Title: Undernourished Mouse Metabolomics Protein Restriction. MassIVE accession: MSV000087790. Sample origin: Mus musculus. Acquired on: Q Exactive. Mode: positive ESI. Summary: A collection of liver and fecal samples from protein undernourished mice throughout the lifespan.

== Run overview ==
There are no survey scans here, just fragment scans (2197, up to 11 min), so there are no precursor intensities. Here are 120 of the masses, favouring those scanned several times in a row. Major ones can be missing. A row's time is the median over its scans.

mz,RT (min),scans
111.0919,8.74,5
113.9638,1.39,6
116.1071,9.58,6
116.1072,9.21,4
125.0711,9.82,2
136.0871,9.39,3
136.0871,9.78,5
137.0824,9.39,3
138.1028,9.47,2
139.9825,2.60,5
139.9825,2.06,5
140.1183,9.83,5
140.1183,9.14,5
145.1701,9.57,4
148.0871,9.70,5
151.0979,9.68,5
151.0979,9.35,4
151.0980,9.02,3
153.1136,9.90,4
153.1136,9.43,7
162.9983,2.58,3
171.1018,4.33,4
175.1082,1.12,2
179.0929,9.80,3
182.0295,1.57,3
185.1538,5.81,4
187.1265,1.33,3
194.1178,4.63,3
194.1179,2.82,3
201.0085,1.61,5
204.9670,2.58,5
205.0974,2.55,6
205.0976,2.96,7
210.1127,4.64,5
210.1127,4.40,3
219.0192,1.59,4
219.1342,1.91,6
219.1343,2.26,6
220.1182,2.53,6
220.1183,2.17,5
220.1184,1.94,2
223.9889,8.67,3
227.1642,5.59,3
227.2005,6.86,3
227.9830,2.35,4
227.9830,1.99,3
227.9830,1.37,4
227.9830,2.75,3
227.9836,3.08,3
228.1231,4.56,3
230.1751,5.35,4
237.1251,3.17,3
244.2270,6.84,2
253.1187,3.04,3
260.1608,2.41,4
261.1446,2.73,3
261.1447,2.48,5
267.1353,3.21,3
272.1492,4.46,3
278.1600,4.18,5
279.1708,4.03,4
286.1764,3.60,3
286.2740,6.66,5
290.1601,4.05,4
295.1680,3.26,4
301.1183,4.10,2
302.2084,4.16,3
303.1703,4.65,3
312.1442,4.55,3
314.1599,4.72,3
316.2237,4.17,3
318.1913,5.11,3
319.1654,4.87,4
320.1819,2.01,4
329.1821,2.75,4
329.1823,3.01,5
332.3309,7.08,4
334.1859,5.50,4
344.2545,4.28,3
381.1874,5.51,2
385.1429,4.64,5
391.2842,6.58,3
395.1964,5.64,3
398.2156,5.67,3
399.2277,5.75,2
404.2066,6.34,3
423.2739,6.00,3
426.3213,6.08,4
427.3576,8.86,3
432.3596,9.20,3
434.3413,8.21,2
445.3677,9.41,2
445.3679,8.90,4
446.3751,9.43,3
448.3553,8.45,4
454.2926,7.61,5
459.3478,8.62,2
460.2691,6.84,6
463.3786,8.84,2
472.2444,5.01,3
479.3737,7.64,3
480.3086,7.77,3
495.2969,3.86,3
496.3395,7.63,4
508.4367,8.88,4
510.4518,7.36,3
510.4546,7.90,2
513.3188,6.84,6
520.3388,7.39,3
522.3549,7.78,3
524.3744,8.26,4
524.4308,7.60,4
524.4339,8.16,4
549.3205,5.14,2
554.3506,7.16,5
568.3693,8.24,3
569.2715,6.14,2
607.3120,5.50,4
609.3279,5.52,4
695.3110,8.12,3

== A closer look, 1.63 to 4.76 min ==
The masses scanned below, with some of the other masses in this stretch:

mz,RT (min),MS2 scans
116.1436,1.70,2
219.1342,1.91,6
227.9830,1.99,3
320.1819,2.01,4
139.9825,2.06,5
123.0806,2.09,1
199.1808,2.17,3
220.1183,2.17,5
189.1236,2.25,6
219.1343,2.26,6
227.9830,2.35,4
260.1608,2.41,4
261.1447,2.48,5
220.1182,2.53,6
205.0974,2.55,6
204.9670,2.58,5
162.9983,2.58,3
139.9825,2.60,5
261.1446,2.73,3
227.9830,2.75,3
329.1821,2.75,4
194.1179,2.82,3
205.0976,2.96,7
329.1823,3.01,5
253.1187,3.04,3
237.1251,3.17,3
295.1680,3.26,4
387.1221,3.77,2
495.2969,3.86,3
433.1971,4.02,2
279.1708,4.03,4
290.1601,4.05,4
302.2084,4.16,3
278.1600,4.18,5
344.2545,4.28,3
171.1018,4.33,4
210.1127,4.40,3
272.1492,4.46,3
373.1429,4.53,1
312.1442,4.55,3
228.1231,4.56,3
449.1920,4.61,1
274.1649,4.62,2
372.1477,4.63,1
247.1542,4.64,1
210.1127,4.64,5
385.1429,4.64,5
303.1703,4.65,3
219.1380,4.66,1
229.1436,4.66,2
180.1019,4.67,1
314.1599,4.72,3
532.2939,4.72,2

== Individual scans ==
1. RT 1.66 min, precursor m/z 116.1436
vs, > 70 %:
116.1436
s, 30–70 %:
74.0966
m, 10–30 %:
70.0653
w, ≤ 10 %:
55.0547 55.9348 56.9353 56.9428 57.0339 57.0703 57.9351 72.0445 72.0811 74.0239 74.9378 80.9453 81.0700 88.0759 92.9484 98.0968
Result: Likely formula C7H17N ([M+H]+, ion C7H18N+). Confidence 0.96. Class: Organonitrogen compounds.
Ranked candidates for C7H17N [M+H]+: N-methyl-N-propan-2-ylpropan-2-amine, CC(C)N(C)C(C)C 5%; CCCN(CC)CC 5%; N,N-diethylpropan-2-amine, CCN(CC)C(C)C 4%; something else 86%
Peak formulas, by exact mass: 55.0547 C4H7+; 57.0703 C4H9+; 74.0966 C4H12N+; 116.1436 precursor

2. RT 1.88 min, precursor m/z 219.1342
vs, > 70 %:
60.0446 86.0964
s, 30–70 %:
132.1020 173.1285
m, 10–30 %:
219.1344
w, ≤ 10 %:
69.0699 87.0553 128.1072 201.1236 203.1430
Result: [M+H]+, C9H18N2O4, C(O)C(N)C(=O)NC(CC(C)C)C(=O)O, Serylleucine [level 2] Stereochemistry is not determined. Class: Organic acids and derivatives / Carboxylic acids and derivatives.
Peak formulas, by exact mass: 60.0446 C2H6NO+; 86.0964 C5H12N+; 87.0553 C3H7N2O+; 128.1072 C7H14NO+; 132.1020 C6H14NO2+; 173.1285 C8H17N2O2+; 201.1236 C9H17N2O3+; 219.1344 precursor

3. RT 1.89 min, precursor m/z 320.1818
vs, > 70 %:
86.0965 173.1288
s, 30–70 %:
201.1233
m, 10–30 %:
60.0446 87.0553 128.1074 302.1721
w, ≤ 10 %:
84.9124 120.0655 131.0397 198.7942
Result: Likely formula C13H25N3O6 ([M+H]+, ion C13H26N3O6+). Confidence 0.99. Class: Polypeptides.
Ranked candidates for C13H25N3O6 [M+H]+: Ser-Ile-Thr, CCC(C)C(NC(=O)C(N)CO)C(=O)NC(C(=O)O)C(C)O 43%; Ser-Leu-Thr, CC(C)CC(NC(=O)C(N)CO)C(=O)NC(C(=O)O)C(C)O 7%; something else 50%
Peak formulas, by exact mass: 60.0446 C2H6NO+; 86.0965 C5H12N+; 87.0553 C3H7N2O+; 120.0655 C4H10NO3+; 128.1074 C7H14NO+; 173.1288 C8H17N2O2+; 201.1233 C9H17N2O3+; 302.1721 C13H24N3O5+

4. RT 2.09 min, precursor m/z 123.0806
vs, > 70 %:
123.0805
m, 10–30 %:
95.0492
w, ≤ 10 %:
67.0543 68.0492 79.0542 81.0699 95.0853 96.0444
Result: Likely formula C8H10O ([M+H]+, ion C8H11O+). Confidence 0.95.
Ranked candidates for C8H10O [M+H]+: 4-Ethylphenol, CCc1ccc(O)cc1 33%; 2-Ethylphenol, CCc1ccccc1O 5%; 3-Ethylphenol, CCc1cccc(O)c1 5%; something else 57%
Peak formulas, by exact mass: 67.0543 C5H7+; 79.0542 C6H7+; 81.0699 C6H9+; 95.0492 C6H7O+; 95.0853 C7H11+; 123.0805 precursor

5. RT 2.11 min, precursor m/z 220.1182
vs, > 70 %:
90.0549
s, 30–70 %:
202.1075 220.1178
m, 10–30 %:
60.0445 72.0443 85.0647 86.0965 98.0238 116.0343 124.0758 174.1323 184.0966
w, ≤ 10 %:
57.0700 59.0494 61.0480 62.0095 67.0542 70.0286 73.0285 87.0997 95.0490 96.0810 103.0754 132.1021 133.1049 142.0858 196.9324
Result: [M+H]+ of C9H17NO5. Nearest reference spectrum pantothenic acid, OC(C(=O)NCCC(=O)O)C(C)(C)CO; the fit is partial, so an isomer is as likely. Compound class: Organic oxygen compounds > Organooxygen compounds.
Peak formulas, by exact mass: 57.0700 C4H9+; 59.0494 C3H7O+; 67.0542 C5H7+; 70.0286 C3H4NO+; 72.0443 C3H6NO+; 73.0285 C3H5O2+; 85.0647 C5H9O+; 86.0965 C5H12N+; 90.0549 C3H8NO2+; 95.0490 C6H7O+; 96.0810 C6H10N+; 98.0238 C4H4NO2+; 103.0754 C5H11O2+; 116.0343 C4H6NO3+; 124.0758 C7H10NO+; 142.0858 C7H12NO2+; 184.0966 C9H14NO3+; 202.1075 C9H16NO4+; 220.1178 precursor

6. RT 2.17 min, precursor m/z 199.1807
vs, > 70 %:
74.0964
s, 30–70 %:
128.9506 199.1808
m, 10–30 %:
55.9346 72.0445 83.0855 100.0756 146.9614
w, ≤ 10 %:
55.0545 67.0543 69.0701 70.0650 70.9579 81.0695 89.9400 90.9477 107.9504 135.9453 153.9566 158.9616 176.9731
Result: Likely formula C11H22N2O ([M+H]+, ion C11H23N2O+). Confidence 0.93.
Ranked candidates for C11H22N2O [M+H]+: 3-cyclohexyl-1,1-diethylurea, CCN(CC)C(=O)NC1CCCCC1 45%; something else 55%
Peak formulas, by exact mass: 55.0545 C4H7+; 67.0543 C5H7+; 69.0701 C5H9+; 70.0650 C4H8N+; 72.0445 C3H6NO+; 74.0964 C4H12N+; 81.0695 C6H9+; 83.0855 C6H11+; 100.0756 C5H10NO+; 199.1808 precursor

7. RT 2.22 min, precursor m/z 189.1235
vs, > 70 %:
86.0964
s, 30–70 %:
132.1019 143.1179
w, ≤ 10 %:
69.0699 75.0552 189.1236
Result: Likely formula C8H16N2O3 ([M+H]+, ion C8H17N2O3+). Confidence 0.98.
Ranked candidates for C8H16N2O3 [M+H]+: Gly-Ile, CCC(C)C(NC(=O)CN)C(=O)O 16%; Gly-Leu, CC(C)CC(NC(=O)CN)C(=O)O 12%; something else 72%
Peak formulas, by exact mass: 75.0552 C2H7N2O+; 86.0964 C5H12N+; 132.1019 C6H14NO2+; 143.1179 C7H15N2O+; 189.1236 precursor

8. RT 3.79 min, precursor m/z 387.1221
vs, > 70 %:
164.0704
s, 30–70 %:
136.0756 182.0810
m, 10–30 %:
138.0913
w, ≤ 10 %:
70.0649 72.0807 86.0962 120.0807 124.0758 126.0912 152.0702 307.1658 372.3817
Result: Tentative formulas, best first: C16H23N2O7S+, score 0.27.

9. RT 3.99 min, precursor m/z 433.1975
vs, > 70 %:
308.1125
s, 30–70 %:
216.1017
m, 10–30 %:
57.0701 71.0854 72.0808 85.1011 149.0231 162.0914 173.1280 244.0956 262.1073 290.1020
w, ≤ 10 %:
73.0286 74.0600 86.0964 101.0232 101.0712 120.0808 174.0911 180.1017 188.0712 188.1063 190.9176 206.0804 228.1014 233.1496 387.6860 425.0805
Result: Tentative formulas, best first: C22H29N2O7+, score 0.18. By mass alone: 101.0232 C4H5O3+, 85.1011 C6H13+, 74.0600 C3H8NO+, 72.0808 C4H10N+, 71.0854 C5H11+, 57.0701 C4H9+.

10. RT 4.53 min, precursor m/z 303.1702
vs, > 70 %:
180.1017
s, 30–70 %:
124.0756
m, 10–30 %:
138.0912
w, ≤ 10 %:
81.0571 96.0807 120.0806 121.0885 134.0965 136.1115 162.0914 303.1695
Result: Composition C17H23N2O3+; not identified further. Confidence 0.99.
Peak formulas, by exact mass: 96.0807 C6H10N+; 120.0806 C8H10N+; 124.0756 C7H10NO+; 138.0912 C8H12NO+; 180.1017 C10H14NO2+; 303.1695 precursor

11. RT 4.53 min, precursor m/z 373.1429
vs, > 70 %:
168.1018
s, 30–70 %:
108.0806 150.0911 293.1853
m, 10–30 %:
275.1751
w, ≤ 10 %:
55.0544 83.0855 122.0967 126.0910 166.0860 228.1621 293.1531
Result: Tentative formulas, best first: C16H25N2O6S+, score 0.24. Losses from the precursor: SO3 to 293.1853. By mass alone: 108.0806 C7H10N+, 83.0855 C6H11+, 55.0544 C4H7+.

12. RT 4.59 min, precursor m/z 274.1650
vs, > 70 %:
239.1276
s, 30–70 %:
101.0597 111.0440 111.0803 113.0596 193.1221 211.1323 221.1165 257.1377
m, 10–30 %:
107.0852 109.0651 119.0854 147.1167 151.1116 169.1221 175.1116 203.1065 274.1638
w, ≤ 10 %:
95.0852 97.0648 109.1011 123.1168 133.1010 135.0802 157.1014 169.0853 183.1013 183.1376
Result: Likely formula C13H20O5 ([M+NH4]+, ion C13H24NO5+). Confidence 0.99.
Ranked candidates for C13H20O5 [M+NH4]+: CC1CC(C)(C2OC(=O)C(C)C(O)C2C)OC1=O 37%; CC(=O)C1(C)CC2(O)CC(C)(C(C)=O)OC2(C)O1 8%; something else 55%
Peak formulas, by exact mass: 95.0852 C7H11+; 97.0648 C6H9O+; 101.0597 C5H9O2+; 107.0852 C8H11+; 109.0651 C7H9O+; 109.1011 C8H13+; 111.0440 C6H7O2+; 111.0803 C7H11O+; 113.0596 C6H9O2+; 119.0854 C9H11+; 123.1168 C9H15+; 133.1010 C10H13+; 135.0802 C9H11O+; 147.1167 C11H15+; 151.1116 C10H15O+; 157.1014 C12H13+; 169.0853 C9H13O3+; 169.1221 C10H17O2+; 175.1116 C12H15O+; 183.1013 C10H15O3+; 183.1376 C11H19O2+; 193.1221 C12H17O2+; 203.1065 C13H15O2+; 211.1323 C12H19O3+; 221.1165 C13H17O3+; 239.1276 C13H19O4+; 257.1377 C13H21O5+; 274.1638 precursor

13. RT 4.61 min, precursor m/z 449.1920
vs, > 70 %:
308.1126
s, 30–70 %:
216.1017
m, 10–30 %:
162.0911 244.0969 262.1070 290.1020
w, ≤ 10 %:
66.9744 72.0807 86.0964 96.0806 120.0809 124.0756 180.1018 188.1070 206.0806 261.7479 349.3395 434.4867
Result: Tentative formulas, best first: C22H29N2O8+, score 0.18. By mass alone: 120.0809 C8H10N+, 86.0964 C5H12N+, 72.0807 C4H10N+.

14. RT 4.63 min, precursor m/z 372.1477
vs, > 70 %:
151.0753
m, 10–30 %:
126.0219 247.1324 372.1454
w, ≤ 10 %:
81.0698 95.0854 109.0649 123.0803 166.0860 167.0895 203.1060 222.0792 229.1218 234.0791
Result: Likely formula C17H25NO6S ([M+H]+, ion C17H26NO6S+). Confidence 0.98. Class: Benzopyrans.
Ranked candidates for C17H25NO6S [M+H]+: Cc1c(O)cc2c(c1C)OC(C)(CCC(=O)NCCS(=O)(=O)O)CC2 (in silico) 20%; something else 80%
Peak formulas, by exact mass: 95.0854 C7H11+; 123.0803 C8H11O+; 126.0219 C2H8NO3S+; 151.0753 C9H11O2+; 166.0860 C9H12NO2+; 222.0792 C8H16NO4S+; 229.1218 C15H17O2+; 234.0791 C9H16NO4S+; 247.1324 C15H19O3+; 372.1454 precursor

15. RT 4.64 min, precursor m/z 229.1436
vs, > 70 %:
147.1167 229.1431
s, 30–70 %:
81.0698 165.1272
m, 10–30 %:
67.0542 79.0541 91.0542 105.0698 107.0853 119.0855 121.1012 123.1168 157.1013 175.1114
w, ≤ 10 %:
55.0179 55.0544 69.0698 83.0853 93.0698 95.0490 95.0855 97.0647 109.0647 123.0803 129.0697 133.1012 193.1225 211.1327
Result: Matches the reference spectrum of FA 12:2;O2: C12H20O4, ion [M+H]+.
Peak formulas, by exact mass: 55.0179 C3H3O+; 55.0544 C4H7+; 67.0542 C5H7+; 69.0698 C5H9+; 79.0541 C6H7+; 81.0698 C6H9+; 83.0853 C6H11+; 91.0542 C7H7+; 93.0698 C7H9+; 95.0490 C6H7O+; 95.0855 C7H11+; 97.0647 C6H9O+; 105.0698 C8H9+; 107.0853 C8H11+; 109.0647 C7H9O+; 119.0855 C9H11+; 121.1012 C9H13+; 123.0803 C8H11O+; 123.1168 C9H15+; 129.0697 C10H9+; 133.1012 C10H13+; 147.1167 C11H15+; 157.1013 C12H13+; 165.1272 C11H17O+; 175.1114 C12H15O+; 193.1225 C12H17O2+; 229.1431 precursor

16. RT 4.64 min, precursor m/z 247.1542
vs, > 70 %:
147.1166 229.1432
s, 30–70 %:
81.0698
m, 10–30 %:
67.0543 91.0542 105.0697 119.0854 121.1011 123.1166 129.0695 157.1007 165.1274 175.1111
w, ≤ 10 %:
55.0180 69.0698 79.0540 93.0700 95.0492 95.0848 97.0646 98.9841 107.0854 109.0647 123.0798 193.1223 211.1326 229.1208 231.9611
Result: Likely formula C12H22O5 ([M+H]+, ion C12H23O5+). Confidence 0.98.
Ranked candidates for C12H22O5 [M+H]+: 3-hydroxydodecanedioic acid, O=C(O)CCCCCCCCC(O)CC(=O)O 23%; 4-hydroxydodecanedioic acid, O=C(O)CCCCCCCC(O)CCC(=O)O (in silico) 7%; 5-hydroxydodecanedioic acid, O=C(O)CCCCCCC(O)CCCC(=O)O 5%; 6-hydroxydodecanedioic acid, O=C(O)CCCCCC(O)CCCCC(=O)O 4%; something else 61%
Peak formulas, by exact mass: 55.0180 C3H3O+; 67.0543 C5H7+; 69.0698 C5H9+; 79.0540 C6H7+; 81.0698 C6H9+; 91.0542 C7H7+; 93.0700 C7H9+; 95.0492 C6H7O+; 97.0646 C6H9O+; 105.0697 C8H9+; 107.0854 C8H11+; 109.0647 C7H9O+; 119.0854 C9H11+; 121.1011 C9H13+; 123.0798 C8H11O+; 123.1166 C9H15+; 129.0695 C10H9+; 147.1166 C11H15+; 157.1007 C12H13+; 165.1274 C11H17O+; 175.1111 C12H15O+; 193.1223 C12H17O2+; 211.1326 C12H19O3+; 229.1432 C12H21O4+

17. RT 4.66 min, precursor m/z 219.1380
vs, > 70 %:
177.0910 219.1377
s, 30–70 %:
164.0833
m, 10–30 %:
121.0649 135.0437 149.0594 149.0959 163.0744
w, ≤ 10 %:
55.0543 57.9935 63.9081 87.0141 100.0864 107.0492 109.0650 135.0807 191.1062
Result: Composition C14H19O2+; not identified further. Confidence 0.99.
Ranked candidates for C14H18O2 [M+H]+: 2,2,7,7-tetramethyl-3,6-dihydrofuro[3,2-g][1]benzofuran, CC1(C)Cc2ccc3c(c2O1)OC(C)(C)C3 12%; 3,8-dimethyl-2,3,4,7,8,9-hexahydropyrano[2,3-g]chromene, CC1COc2cc3c(cc2C1)OCC(C)C3 5%; 2,2-dimethyl-7-(2-methylprop-2-enoxy)-3H-1-benzofuran, C=C(C)COc1cccc2c1OC(C)(C)C2 4%; something else 79%
Peak formulas, by exact mass: 55.0543 C4H7+; 107.0492 C7H7O+; 109.0650 C7H9O+; 121.0649 C8H9O+; 135.0437 C8H7O2+; 135.0807 C9H11O+; 149.0594 C9H9O2+; 149.0959 C10H13O+; 163.0744 C10H11O2+; 164.0833 C10H12O2+•; 177.0910 C11H13O2+; 191.1062 C12H15O2+; 219.1377 precursor

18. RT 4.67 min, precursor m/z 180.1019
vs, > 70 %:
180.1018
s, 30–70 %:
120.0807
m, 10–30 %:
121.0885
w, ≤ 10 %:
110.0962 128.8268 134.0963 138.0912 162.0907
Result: Composition C10H14NO2+; not identified further. Confidence 0.91.
Peak formulas, by exact mass: 110.0962 C7H12N+; 120.0807 C8H10N+; 121.0885 C8H11N+•; 134.0963 C9H12N+; 138.0912 C8H12NO+; 162.0907 C10H12NO+; 180.1018 precursor

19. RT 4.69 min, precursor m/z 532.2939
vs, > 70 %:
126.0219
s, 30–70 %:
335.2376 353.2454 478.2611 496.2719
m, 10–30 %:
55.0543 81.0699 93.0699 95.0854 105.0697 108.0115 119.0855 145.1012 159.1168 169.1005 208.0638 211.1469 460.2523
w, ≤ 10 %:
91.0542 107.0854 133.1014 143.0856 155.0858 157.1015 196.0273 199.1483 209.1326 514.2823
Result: Likely formula C26H45NO8S ([M+H]+, ion C26H46NO8S+). Confidence 0.97.
Ranked candidates for C26H45NO8S [M+H]+: CC(CCC(=O)NCCS(=O)(=O)O)C1CCC2C3C(O)CC4C(O)C(O)CCC4(C)C3CC(O)C12C 9%; CC(CCC(=O)NCCS(=O)(=O)O)C1CCC2(O)C3C(O)CC4CC(O)CC(O)C4(C)C3CCC12C 5%; CC(CC(O)C(=O)NCCS(=O)(=O)O)C1CC(O)C2C3C(O)CC4CC(O)CCC4(C)C3CCC12C 5%; CC(CCC(=O)NCCS(=O)(=O)O)C1CCC2C3C(O)C(O)C4CC(O)CCC4(C)C3CC(O)C12C (in silico) 3%; something else 78%
Peak formulas, by exact mass: 55.0543 C4H7+; 81.0699 C6H9+; 91.0542 C7H7+; 93.0699 C7H9+; 95.0854 C7H11+; 105.0697 C8H9+; 107.0854 C8H11+; 108.0115 C2H6NO2S+; 119.0855 C9H11+; 126.0219 C2H8NO3S+; 133.1014 C10H13+; 143.0856 C11H11+; 145.1012 C11H13+; 155.0858 C12H11+; 157.1015 C12H13+; 159.1168 C12H15+; 169.1005 C13H13+; 196.0273 C5H10NO5S+; 199.1483 C15H19+; 208.0638 C7H14NO4S+; 209.1326 C16H17+; 211.1469 C16H19+; 335.2376 C24H31O+; 353.2454 C24H33O2+; 460.2523 C26H38NO4S+; 478.2611 C26H40NO5S+; 496.2719 C26H42NO6S+; 514.2823 C26H44NO7S+

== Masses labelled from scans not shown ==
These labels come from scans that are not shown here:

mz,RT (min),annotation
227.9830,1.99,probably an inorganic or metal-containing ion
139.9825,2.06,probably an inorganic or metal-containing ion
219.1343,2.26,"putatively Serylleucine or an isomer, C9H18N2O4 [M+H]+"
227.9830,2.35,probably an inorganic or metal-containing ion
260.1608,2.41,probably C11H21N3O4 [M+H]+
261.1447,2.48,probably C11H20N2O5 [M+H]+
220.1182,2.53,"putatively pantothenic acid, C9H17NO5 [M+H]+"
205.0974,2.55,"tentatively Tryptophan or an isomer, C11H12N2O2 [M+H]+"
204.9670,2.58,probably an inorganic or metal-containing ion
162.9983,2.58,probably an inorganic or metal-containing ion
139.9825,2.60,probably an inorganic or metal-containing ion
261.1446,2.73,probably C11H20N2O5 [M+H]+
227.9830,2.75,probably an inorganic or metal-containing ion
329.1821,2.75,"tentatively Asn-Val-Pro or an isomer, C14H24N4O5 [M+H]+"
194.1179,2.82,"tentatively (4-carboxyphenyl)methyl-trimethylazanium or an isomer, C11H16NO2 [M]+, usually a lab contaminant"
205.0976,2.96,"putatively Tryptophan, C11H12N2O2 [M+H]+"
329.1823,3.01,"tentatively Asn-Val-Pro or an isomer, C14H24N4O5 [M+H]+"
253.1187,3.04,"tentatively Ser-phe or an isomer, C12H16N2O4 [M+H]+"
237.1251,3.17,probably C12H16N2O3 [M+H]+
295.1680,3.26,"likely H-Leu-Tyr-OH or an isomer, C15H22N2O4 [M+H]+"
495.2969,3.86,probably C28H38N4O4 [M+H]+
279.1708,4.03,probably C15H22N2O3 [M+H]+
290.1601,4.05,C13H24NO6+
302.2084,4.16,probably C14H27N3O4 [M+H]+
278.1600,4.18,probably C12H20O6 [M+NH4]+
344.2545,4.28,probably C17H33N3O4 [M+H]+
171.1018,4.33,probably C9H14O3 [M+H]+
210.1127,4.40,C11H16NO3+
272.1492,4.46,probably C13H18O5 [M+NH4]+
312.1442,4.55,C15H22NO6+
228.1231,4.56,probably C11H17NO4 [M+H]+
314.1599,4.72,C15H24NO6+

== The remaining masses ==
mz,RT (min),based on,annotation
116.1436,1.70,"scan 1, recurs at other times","probably C7H17N [M+H]+ (perhaps background, or a peak's tail)"
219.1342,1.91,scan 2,"putatively Serylleucine or an isomer, C9H18N2O4 [M+H]+"
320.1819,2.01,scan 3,probably C13H25N3O6 [M+H]+
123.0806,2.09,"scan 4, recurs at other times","probably C8H10O [M+H]+ (perhaps background, or a peak's tail)"
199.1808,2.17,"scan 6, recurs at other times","probably C11H22N2O [M+H]+ (perhaps background, or a peak's tail)"
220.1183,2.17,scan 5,"tentatively pantothenic acid or an isomer, C9H17NO5 [M+H]+"
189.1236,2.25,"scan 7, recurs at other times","probably C8H16N2O3 [M+H]+ (perhaps background, or a peak's tail)"
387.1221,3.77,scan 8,unknown
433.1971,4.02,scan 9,unknown
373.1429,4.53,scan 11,unknown
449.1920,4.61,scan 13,unknown
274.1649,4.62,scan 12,probably C13H20O5 [M+NH4]+
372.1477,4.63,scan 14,probably C17H25NO6S [M+H]+
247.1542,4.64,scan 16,probably C12H22O5 [M+H]+
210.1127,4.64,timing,probably [M+H-H2O]+ of the molecule that gives 228.1231 (C11H17NO4)
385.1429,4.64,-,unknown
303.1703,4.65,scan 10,C17H23N2O3+
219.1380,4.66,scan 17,C14H19O2+
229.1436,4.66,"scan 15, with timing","putatively FA 12:2;O2, C12H20O4 [M+H]+, though it may just be [M+H-H2O]+ of the molecule that gives 247.1542 (C12H22O5)"
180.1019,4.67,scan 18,C10H14NO2+
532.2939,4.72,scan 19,probably C26H45NO8S [M+H]+

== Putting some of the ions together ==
- At 4.56 min, 2 masses probably come from one molecule, C11H17NO4: 228.1231 [M+H]+ and 210.1127 [M+H-H2O]+.